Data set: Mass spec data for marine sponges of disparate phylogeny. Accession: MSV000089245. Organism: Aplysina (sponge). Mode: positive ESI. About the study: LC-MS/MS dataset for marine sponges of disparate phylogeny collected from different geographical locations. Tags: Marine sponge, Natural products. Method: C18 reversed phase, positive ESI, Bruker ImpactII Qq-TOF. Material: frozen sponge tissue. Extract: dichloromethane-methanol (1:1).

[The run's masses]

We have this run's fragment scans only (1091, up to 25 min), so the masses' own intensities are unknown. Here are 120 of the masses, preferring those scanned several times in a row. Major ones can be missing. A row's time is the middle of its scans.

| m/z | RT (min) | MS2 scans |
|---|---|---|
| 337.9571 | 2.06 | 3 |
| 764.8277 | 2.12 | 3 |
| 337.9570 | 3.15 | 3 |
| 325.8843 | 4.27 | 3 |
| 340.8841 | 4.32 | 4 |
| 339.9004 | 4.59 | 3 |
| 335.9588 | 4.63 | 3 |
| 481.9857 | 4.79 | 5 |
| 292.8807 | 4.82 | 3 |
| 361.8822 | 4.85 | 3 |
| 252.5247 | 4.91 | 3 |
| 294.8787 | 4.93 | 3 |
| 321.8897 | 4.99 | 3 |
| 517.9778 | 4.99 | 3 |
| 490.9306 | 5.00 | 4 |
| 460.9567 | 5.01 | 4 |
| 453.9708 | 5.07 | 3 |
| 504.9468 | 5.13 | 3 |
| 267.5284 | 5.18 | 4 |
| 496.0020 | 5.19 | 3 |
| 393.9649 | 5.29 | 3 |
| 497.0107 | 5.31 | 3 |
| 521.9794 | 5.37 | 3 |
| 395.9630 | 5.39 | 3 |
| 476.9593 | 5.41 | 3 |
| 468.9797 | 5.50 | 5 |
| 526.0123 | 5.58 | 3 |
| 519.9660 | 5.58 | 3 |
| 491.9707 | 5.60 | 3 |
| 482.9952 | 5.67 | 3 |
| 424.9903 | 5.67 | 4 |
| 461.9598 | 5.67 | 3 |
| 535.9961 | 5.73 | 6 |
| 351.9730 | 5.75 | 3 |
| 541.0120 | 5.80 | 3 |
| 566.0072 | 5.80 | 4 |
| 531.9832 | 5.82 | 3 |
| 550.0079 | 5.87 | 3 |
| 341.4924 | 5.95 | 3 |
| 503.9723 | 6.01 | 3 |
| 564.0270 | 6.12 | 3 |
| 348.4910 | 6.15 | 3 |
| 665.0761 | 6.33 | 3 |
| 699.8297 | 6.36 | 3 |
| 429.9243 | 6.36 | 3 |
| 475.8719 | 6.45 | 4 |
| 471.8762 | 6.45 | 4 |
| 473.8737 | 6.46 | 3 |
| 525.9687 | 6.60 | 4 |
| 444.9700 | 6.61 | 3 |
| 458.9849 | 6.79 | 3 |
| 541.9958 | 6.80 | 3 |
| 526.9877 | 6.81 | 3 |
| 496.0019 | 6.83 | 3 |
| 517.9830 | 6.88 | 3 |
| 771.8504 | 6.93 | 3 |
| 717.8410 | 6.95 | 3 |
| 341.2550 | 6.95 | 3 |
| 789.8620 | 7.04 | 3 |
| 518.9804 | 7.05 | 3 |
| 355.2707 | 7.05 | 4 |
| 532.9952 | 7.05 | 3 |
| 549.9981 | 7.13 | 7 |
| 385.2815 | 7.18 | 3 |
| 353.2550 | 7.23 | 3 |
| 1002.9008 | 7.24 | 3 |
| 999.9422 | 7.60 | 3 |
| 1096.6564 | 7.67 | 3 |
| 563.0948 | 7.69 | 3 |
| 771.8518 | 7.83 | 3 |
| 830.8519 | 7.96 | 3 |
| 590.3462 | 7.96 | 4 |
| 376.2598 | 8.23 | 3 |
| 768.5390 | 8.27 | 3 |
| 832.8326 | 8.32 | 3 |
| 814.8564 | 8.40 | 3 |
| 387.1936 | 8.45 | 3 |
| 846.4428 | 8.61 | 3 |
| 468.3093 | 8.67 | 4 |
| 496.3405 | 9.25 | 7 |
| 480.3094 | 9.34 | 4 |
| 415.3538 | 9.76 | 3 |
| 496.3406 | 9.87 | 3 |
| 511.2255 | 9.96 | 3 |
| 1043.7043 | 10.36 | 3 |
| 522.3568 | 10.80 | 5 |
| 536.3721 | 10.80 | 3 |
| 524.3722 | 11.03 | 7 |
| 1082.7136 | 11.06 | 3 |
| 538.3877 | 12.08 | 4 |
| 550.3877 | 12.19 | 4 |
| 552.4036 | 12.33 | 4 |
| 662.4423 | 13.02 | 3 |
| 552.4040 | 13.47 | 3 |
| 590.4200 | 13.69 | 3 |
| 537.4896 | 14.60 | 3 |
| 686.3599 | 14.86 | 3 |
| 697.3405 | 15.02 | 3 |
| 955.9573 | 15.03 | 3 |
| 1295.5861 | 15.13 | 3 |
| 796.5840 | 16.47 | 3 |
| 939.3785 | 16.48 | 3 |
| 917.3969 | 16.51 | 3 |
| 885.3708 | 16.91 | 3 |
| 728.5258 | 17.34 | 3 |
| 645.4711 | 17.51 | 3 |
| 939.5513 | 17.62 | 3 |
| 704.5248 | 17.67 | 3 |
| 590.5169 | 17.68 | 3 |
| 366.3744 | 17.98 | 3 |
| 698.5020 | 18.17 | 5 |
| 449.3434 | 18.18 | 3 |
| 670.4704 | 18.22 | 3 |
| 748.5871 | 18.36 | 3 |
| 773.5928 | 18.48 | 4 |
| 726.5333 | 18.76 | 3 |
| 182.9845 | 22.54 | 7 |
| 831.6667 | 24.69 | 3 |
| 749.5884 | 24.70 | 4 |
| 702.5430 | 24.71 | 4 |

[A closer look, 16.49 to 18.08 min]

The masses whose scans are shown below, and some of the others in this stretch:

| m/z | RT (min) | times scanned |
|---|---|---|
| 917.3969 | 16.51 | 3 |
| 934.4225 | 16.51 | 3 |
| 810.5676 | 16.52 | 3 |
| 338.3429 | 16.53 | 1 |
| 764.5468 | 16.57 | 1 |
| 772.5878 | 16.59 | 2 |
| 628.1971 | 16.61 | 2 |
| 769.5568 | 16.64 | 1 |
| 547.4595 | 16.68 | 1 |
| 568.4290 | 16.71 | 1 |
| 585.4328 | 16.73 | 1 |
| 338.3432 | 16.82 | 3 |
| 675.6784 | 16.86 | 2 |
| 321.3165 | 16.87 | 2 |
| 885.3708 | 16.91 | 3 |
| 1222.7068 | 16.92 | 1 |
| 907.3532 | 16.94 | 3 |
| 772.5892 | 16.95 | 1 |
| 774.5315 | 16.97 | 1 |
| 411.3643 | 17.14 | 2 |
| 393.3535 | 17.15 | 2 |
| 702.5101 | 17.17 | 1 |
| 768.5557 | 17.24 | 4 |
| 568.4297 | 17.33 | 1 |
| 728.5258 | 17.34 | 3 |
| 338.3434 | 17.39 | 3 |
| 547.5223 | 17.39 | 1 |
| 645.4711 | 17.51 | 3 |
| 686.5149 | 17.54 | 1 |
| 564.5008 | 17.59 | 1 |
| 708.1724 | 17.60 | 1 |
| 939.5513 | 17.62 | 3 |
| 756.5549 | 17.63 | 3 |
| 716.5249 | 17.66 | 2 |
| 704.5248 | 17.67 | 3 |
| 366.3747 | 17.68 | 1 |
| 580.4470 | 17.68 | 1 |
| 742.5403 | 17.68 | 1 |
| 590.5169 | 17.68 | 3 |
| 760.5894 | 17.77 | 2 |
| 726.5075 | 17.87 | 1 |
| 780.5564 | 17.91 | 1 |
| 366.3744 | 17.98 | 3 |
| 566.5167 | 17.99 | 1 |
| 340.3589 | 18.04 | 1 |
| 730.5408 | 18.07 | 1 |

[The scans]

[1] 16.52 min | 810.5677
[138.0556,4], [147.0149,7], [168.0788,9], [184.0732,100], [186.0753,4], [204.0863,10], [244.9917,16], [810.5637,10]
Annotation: Tentative composition C45H81NO9P+.
Peak formulas, by exact mass: 138.0556 C7H8NO2+ | 168.0788 C5H15NO3P+ | 184.0732 C5H15NO4P+ | 204.0863 C8H14NO5+ | 810.5637 precursor

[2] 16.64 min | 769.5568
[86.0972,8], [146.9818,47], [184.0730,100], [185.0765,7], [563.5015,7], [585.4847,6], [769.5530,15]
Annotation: Tentative composition C43H79NO8P+.

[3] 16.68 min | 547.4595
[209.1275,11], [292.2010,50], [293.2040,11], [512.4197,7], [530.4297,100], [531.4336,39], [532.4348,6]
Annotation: C32H59N4O3+; most likely C32H55N3O3 as [M+NH4]+. No structure assigned. (p = 0.80).
Peak formulas, by exact mass: 292.2010 C16H26N3O2+ | 512.4197 C32H54N3O2+ (H2O + NH3 lost) | 530.4297 C32H56N3O3+ (NH3 lost)
Structure candidates for C32H55N3O3 [M+NH4]+, most likely first: CCCCCCCCCCCCCCCC(=O)Nc1cc(NC(=O)C(C)(C)C)cc(NC(=O)C(C)(C)C)c1 (in silico), p=0.18 | something else, p=0.82

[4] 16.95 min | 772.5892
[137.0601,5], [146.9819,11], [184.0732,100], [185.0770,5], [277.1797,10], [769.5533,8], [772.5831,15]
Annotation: Tentative composition C43H83NO8P+.
Peak formulas, by exact mass: 137.0601 C8H9O2+ | 184.0732 C5H15NO4P+ | 277.1797 C17H25O3+ | 772.5831 precursor

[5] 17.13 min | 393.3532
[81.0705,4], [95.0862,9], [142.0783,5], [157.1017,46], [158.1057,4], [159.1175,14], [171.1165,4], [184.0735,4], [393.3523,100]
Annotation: Tentative composition C29H45+. Another ion of the same compound would help confirm this. (p = 0.60).
Peak formulas, by exact mass: 81.0705 C6H9+ | 95.0862 C7H11+ | 157.1017 C12H13+ | 159.1175 C12H15+ | 171.1165 C13H15+ | 393.3523 precursor

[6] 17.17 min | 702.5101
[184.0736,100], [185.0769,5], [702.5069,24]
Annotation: [M+H]+ of PC 30:2, C38H72NO8P (rule-based lipid annotation). Sum composition; the individual chains are not resolved.
Peak formulas, by exact mass: 184.0736 C5H15NO4P+ | 702.5069 precursor

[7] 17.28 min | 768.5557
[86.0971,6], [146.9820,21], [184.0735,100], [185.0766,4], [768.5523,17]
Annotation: Tentative composition C43H79NO8P+.
Peak formulas, by exact mass: 86.0971 C5H12N+ | 184.0735 C5H15NO4P+ | 768.5523 precursor

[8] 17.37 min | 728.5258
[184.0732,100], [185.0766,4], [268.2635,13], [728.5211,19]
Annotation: phosphatidylcholine; PC 32:3; C40H74NO8P; [M+H]+.
Peak formulas, by exact mass: 184.0732 C5H15NO4P+ | 268.2635 C17H34NO+ | 728.5211 precursor

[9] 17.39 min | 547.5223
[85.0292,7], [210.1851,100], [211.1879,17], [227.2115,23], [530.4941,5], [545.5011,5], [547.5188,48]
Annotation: Tentative formulas, best first: C35H67N2O2+, score 0.89. Under C35H67N2O2+: fragments: 530.4941 C35H64NO2+, 227.2115 C13H27N2O+, 210.1851 C13H24NO+, 85.0292 C4H5O2+.

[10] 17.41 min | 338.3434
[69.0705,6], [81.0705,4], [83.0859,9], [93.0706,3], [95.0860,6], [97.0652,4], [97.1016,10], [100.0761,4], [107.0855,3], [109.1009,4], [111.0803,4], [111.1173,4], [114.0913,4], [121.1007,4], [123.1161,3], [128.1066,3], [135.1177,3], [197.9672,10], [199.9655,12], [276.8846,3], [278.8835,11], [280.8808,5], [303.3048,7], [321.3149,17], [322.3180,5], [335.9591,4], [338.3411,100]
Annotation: A weak lead: FA 22:1 amide, C22H43NO, [M+H]+. (p = 0.63).
Peak formulas, by exact mass: 69.0705 C5H9+ | 81.0705 C6H9+ | 83.0859 C6H11+ | 93.0706 C7H9+ | 95.0860 C7H11+ | 97.0652 C6H9O+ | 97.1016 C7H13+ | 100.0761 C5H10NO+ | 107.0855 C8H11+ | 109.1009 C8H13+ | 111.0803 C7H11O+ | 111.1173 C8H15+ | 114.0913 C6H12NO+ | 121.1007 C9H13+ | 123.1161 C9H15+ | 128.1066 C7H14NO+ | 135.1177 C10H15+ | 303.3048 C22H39+ (H2O + NH3 lost) | 321.3149 C22H41O+ (NH3 lost) | 338.3411 precursor

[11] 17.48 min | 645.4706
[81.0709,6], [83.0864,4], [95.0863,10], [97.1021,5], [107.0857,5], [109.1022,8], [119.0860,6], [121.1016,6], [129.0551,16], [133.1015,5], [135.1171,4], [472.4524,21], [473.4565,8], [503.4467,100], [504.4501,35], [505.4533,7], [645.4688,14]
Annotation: Tentative composition C37H66NaO7+. (p = 0.52).
Peak formulas, by exact mass: 81.0709 C6H9+ | 83.0864 C6H11+ | 95.0863 C7H11+ | 97.1021 C7H13+ | 107.0857 C8H11+ | 109.1022 C8H13+ | 119.0860 C9H11+ | 121.1016 C9H13+ | 129.0551 C6H9O3+ | 133.1015 C10H13+ | 135.1171 C10H15+ | 645.4688 precursor

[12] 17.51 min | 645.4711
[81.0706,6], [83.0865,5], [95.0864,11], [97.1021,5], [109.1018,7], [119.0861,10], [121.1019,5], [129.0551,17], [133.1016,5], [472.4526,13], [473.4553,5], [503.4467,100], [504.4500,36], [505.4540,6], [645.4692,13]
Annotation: Tentative composition C37H66NaO7+. (p = 0.52).
Peak formulas, by exact mass: 81.0706 C6H9+ | 83.0865 C6H11+ | 95.0864 C7H11+ | 97.1021 C7H13+ | 109.1018 C8H13+ | 119.0861 C9H11+ | 121.1019 C9H13+ | 129.0551 C6H9O3+ | 133.1016 C10H13+ | 645.4692 precursor

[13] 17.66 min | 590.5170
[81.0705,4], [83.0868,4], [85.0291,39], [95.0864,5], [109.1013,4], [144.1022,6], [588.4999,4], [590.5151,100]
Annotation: Tentative formulas, best first: C37H68NO4+, score 0.81. Under C37H68NO4+: peaks explained: 109.1013 C8H13+, 95.0864 C7H11+, 85.0291 C4H5O2+, 81.0705 C6H9+.

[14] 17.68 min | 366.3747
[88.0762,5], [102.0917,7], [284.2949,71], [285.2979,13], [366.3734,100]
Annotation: Likely N-cyclohexyloctadecanamide, CCCCCCCCCCCCCCCCCC(=O)NC1CCCCC1 or a close isomer (C24H47NO, [M+H]+). (p = 0.78). Likely class: Fatty Acyls.
Peak formulas, by exact mass: 88.0762 C4H10NO+ | 102.0917 C5H12NO+ | 284.2949 C18H38NO+ (C6H10 lost) | 366.3734 precursor

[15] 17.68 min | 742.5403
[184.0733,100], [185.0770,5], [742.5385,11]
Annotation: Composition C41H77NO8P+; not identified further. (p = 0.99). Likely class: Glycerophospholipids.
Peak formulas, by exact mass: 184.0733 C5H15NO4P+ | 742.5385 precursor

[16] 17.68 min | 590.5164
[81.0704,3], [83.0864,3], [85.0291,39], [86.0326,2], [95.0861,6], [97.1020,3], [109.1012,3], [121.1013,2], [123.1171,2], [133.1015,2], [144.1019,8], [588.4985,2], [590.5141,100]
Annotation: Tentative formulas, best first: C37H68NO4+, score 0.90. Under C37H68NO4+: peaks explained: 133.1015 C10H13+, 123.1171 C9H15+, 121.1013 C9H13+, 109.1012 C8H13+, 97.1020 C7H13+, 95.0861 C7H11+, 85.0291 C4H5O2+, 83.0864 C6H11+, 81.0704 C6H9+.

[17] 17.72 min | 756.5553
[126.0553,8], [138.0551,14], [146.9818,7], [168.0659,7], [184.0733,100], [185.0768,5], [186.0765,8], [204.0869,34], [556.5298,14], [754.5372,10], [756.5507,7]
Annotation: Lipid PC 34:3 (C42H78NO8P, [M+H]+); chains and positions are not fixed. (p = 0.99).
Peak formulas, by exact mass: 126.0553 C6H8NO2+ | 138.0551 C7H8NO2+ | 168.0659 C8H10NO3+ | 184.0733 C5H15NO4P+ | 204.0869 C8H14NO5+ | 556.5298 C34H70NO4+ | 756.5507 precursor

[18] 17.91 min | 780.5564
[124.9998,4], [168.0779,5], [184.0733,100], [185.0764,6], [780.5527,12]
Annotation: C44H79NO8P+; most likely C44H78NO8P as [M+H]+. No structure assigned. (p = 0.99). Likely class: Glycerophospholipids.
Peak formulas, by exact mass: 124.9998 C2H6O4P+ | 168.0779 C5H15NO3P+ | 184.0733 C5H15NO4P+ | 780.5527 precursor

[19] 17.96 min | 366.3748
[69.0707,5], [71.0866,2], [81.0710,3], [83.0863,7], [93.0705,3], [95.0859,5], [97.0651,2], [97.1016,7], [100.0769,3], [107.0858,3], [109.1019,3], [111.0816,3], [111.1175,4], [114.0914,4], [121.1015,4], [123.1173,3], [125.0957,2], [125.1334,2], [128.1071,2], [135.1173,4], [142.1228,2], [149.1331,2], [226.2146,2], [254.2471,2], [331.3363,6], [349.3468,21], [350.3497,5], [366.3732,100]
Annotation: A weak lead: FA 24:1 amide, C24H47NO, [M+H]+. (p = 0.55).
Peak formulas, by exact mass: 69.0707 C5H9+ | 71.0866 C5H11+ | 81.0710 C6H9+ | 83.0863 C6H11+ | 93.0705 C7H9+ | 95.0859 C7H11+ | 97.0651 C6H9O+ | 97.1016 C7H13+ | 107.0858 C8H11+ | 109.1019 C8H13+ | 111.0816 C7H11O+ | 111.1175 C8H15+ | 114.0914 C6H12NO+ | 121.1015 C9H13+ | 123.1173 C9H15+ | 125.0957 C8H13O+ | 125.1334 C9H17+ | 128.1071 C7H14NO+ | 135.1173 C10H15+ | 142.1228 C8H16NO+ | 149.1331 C11H17+ | 254.2471 C16H32NO+ | 331.3363 C24H43+ (H2O + NH3 lost) | 349.3468 C24H45O+ (NH3 lost) | 366.3732 precursor

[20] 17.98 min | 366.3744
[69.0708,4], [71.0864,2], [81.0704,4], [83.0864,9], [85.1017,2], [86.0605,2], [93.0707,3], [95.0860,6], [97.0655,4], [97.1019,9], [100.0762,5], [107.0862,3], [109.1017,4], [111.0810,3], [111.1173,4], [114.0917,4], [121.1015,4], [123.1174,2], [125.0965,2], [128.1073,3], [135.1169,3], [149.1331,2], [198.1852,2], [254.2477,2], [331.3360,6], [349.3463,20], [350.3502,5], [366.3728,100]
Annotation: A weak lead: FA 24:1 amide, C24H47NO, [M+H]+. (p = 0.53).
Peak formulas, by exact mass: 69.0708 C5H9+ | 71.0864 C5H11+ | 81.0704 C6H9+ | 83.0864 C6H11+ | 85.1017 C6H13+ | 86.0605 C4H8NO+ | 93.0707 C7H9+ | 95.0860 C7H11+ | 97.0655 C6H9O+ | 97.1019 C7H13+ | 100.0762 C5H10NO+ | 107.0862 C8H11+ | 109.1017 C8H13+ | 111.0810 C7H11O+ | 111.1173 C8H15+ | 114.0917 C6H12NO+ | 121.1015 C9H13+ | 123.1174 C9H15+ | 125.0965 C8H13O+ | 128.1073 C7H14NO+ | 135.1169 C10H15+ | 149.1331 C11H17+ | 198.1852 C12H24NO+ | 254.2477 C16H32NO+ | 331.3360 C24H43+ (H2O + NH3 lost) | 349.3463 C24H45O+ (NH3 lost) | 366.3728 precursor

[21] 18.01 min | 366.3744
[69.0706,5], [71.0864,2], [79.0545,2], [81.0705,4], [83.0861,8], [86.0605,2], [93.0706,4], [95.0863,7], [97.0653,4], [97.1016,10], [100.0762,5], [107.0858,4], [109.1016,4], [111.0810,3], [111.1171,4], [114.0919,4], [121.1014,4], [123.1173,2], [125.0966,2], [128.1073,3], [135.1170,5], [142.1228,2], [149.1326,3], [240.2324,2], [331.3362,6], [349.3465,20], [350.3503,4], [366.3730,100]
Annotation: C24H48NO+; most likely C24H47NO as [M+H]+. No structure assigned. (p = 0.94). Likely class: Fatty Acyls.
Peak formulas, by exact mass: 69.0706 C5H9+ | 71.0864 C5H11+ | 79.0545 C6H7+ | 81.0705 C6H9+ | 83.0861 C6H11+ | 86.0605 C4H8NO+ | 93.0706 C7H9+ | 95.0863 C7H11+ | 97.0653 C6H9O+ | 97.1016 C7H13+ | 100.0762 C5H10NO+ | 107.0858 C8H11+ | 109.1016 C8H13+ | 111.0810 C7H11O+ | 111.1171 C8H15+ | 114.0919 C6H12NO+ | 121.1014 C9H13+ | 123.1173 C9H15+ | 125.0966 C8H13O+ | 128.1073 C7H14NO+ | 135.1170 C10H15+ | 142.1228 C8H16NO+ | 149.1326 C11H17+ | 240.2324 C15H30NO+ | 331.3362 C24H43+ (H2O + NH3 lost) | 349.3465 C24H45O+ (NH3 lost) | 366.3730 precursor

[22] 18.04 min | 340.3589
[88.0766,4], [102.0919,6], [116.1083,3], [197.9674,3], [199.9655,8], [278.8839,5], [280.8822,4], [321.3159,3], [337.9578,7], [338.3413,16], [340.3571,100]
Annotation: Tentative composition C22H46NO+.

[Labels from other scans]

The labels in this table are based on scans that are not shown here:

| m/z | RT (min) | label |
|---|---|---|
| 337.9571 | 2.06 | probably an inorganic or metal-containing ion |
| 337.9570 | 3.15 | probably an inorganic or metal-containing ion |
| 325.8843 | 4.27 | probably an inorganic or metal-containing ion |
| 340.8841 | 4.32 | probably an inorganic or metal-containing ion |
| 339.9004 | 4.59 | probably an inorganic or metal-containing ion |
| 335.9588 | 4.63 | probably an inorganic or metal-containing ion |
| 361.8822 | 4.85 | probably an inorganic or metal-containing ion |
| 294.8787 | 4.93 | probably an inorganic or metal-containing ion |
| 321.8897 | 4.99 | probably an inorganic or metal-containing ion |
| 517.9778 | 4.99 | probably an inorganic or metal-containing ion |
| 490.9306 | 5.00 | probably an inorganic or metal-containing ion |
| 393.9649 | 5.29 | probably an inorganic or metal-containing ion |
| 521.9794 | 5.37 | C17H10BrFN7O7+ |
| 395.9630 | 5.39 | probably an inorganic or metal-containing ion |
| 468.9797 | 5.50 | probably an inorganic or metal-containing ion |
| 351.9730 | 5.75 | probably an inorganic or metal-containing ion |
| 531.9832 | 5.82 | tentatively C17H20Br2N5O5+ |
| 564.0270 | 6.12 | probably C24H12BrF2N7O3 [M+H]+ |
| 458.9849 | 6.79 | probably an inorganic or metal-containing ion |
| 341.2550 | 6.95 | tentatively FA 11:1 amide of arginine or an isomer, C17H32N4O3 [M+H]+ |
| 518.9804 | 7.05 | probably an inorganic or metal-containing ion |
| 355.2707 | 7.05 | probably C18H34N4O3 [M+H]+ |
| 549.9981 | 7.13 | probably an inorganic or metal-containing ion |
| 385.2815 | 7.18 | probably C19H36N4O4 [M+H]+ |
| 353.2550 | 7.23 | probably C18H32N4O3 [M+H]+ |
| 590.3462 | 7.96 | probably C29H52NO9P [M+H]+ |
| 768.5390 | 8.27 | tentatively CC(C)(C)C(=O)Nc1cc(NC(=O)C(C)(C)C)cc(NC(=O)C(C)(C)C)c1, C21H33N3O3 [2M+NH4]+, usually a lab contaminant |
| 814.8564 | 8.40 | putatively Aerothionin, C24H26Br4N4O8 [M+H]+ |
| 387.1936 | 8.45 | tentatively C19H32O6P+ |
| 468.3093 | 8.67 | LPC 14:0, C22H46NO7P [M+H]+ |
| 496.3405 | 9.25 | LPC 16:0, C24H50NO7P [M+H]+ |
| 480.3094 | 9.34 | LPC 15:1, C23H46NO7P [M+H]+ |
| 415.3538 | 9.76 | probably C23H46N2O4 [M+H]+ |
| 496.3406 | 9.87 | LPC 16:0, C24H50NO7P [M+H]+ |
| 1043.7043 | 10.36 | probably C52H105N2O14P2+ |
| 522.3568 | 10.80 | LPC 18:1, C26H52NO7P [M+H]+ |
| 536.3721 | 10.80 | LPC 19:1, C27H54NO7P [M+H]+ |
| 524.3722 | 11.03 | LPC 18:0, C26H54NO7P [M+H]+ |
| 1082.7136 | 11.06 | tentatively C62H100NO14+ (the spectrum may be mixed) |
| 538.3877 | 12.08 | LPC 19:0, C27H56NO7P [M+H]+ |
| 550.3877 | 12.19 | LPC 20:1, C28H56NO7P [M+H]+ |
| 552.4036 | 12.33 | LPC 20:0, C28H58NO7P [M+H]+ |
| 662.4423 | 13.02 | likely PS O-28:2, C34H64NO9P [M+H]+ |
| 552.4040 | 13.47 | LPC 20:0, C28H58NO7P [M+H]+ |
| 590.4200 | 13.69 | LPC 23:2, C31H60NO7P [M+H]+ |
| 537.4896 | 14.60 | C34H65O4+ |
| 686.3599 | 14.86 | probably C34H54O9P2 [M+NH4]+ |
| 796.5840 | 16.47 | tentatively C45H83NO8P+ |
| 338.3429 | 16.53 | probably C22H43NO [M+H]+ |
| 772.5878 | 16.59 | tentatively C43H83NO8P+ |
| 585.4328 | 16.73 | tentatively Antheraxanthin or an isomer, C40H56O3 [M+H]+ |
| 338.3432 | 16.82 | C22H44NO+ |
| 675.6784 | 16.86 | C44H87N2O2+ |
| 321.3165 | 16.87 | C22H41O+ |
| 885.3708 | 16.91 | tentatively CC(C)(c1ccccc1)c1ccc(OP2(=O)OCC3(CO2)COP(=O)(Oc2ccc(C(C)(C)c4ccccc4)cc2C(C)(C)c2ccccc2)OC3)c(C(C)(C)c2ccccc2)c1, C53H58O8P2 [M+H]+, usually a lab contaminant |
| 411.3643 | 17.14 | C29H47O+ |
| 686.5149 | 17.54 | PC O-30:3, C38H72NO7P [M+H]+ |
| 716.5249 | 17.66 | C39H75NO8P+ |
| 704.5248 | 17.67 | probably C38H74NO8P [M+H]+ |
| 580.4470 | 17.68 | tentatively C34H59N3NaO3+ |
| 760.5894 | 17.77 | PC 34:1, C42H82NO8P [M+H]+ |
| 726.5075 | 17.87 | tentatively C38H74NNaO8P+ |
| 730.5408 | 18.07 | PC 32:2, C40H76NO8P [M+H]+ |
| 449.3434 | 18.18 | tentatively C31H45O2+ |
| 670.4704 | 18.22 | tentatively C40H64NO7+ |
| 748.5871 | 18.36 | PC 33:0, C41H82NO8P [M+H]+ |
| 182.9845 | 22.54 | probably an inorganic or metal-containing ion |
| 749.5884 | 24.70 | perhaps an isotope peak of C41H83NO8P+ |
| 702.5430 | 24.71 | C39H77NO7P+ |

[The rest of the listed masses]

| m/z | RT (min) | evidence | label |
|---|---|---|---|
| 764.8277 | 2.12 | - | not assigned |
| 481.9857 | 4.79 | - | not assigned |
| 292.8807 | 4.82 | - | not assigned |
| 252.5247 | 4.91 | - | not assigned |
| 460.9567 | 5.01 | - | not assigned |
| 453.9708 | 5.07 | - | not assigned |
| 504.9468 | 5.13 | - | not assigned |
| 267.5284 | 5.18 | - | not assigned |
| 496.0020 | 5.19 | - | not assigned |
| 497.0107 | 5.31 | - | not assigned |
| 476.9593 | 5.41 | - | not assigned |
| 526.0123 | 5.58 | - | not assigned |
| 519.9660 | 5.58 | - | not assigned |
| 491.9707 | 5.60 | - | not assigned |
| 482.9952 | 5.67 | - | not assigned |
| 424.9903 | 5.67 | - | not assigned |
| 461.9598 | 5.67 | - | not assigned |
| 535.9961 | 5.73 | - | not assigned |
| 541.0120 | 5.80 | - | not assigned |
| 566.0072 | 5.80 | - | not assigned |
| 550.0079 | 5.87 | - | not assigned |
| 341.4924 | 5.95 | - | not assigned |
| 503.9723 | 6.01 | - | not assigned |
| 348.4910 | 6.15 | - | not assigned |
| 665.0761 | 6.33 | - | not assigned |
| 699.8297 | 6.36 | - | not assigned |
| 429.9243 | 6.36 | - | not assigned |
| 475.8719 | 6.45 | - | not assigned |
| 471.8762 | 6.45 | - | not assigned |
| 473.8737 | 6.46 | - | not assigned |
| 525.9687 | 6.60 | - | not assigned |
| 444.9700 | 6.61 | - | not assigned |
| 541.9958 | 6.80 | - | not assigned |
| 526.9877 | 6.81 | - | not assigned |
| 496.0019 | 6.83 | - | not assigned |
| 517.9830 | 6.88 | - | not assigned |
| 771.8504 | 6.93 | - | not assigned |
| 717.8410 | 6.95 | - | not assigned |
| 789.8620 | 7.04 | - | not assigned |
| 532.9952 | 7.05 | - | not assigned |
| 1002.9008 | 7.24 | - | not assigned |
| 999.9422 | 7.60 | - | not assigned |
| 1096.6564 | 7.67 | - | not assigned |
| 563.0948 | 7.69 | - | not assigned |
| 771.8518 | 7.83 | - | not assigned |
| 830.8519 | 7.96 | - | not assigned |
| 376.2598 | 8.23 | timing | probably [M+H]+ of the molecule that gives 768.5390 (C21H33N3O3), usually a lab contaminant |
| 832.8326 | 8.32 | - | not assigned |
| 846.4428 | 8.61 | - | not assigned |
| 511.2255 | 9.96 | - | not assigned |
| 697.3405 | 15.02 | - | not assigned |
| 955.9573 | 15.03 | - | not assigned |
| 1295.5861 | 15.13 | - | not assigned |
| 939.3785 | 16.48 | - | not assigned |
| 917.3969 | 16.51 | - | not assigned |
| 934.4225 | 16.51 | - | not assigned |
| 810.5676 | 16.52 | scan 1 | tentatively C45H81NO9P+ |
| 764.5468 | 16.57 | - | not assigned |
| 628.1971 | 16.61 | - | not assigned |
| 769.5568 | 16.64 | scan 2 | perhaps an isotope peak of C43H79NO8P+ |
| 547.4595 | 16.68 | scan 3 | probably C32H55N3O3 [M+NH4]+ |
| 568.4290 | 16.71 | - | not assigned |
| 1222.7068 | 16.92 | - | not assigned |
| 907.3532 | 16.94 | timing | probably [M+Na]+ of the molecule that gives 885.3708 (C53H58O8P2), usually a lab contaminant |
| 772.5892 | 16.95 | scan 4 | tentatively C43H83NO8P+ |
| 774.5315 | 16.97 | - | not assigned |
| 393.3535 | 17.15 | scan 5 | tentatively C29H45+ |
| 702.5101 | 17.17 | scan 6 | PC 30:2, C38H72NO8P [M+H]+ |
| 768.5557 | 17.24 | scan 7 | tentatively C43H79NO8P+ |
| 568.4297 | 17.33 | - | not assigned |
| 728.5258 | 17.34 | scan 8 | PC 32:3, C40H74NO8P [M+H]+ |
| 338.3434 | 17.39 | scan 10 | tentatively FA 22:1 amide, C22H43NO [M+H]+, usually a lab contaminant |
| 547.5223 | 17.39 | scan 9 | not assigned |
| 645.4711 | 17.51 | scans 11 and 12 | tentatively C37H66NaO7+ |
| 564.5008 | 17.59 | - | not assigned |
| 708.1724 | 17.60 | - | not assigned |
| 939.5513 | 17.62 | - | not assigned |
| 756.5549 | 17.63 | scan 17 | PC 34:3, C42H78NO8P [M+H]+ |
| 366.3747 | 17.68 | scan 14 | likely N-cyclohexyloctadecanamide or an isomer, C24H47NO [M+H]+, usually a lab contaminant |
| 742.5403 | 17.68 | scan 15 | C41H77NO8P+ |
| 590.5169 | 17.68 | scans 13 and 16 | not assigned |
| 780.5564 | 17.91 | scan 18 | probably C44H78NO8P [M+H]+ |
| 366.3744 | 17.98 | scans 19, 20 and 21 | tentatively FA 24:1 amide, C24H47NO [M+H]+, usually a lab contaminant |
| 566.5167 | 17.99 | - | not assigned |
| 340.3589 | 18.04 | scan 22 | tentatively C22H46NO+ |
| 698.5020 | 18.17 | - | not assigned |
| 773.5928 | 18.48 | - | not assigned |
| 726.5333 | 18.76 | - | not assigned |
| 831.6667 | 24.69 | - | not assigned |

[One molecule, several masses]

- At 8.27 min, 2 masses probably come from one molecule, tentatively CC(C)(C)C(=O)Nc1cc(NC(=O)C(C)(C)C)cc(NC(=O)C(C)(C)C)c1 (C21H33N3O3), usually a lab contaminant: 768.5390 [2M+NH4]+ and 376.2598 [M+H]+.
- At 16.91 min, 2 masses probably come from one molecule, tentatively CC(C)(c1ccccc1)c1ccc(OP2(=O)OCC3(CO2)COP(=O)(Oc2ccc(C(C)(C)c4ccccc4)cc2C(C)(C)c2ccccc2)OC3)c(C(C)(C)c2ccccc2)c1 (C53H58O8P2), usually a lab contaminant: 885.3708 [M+H]+ and 907.3532 [M+Na]+.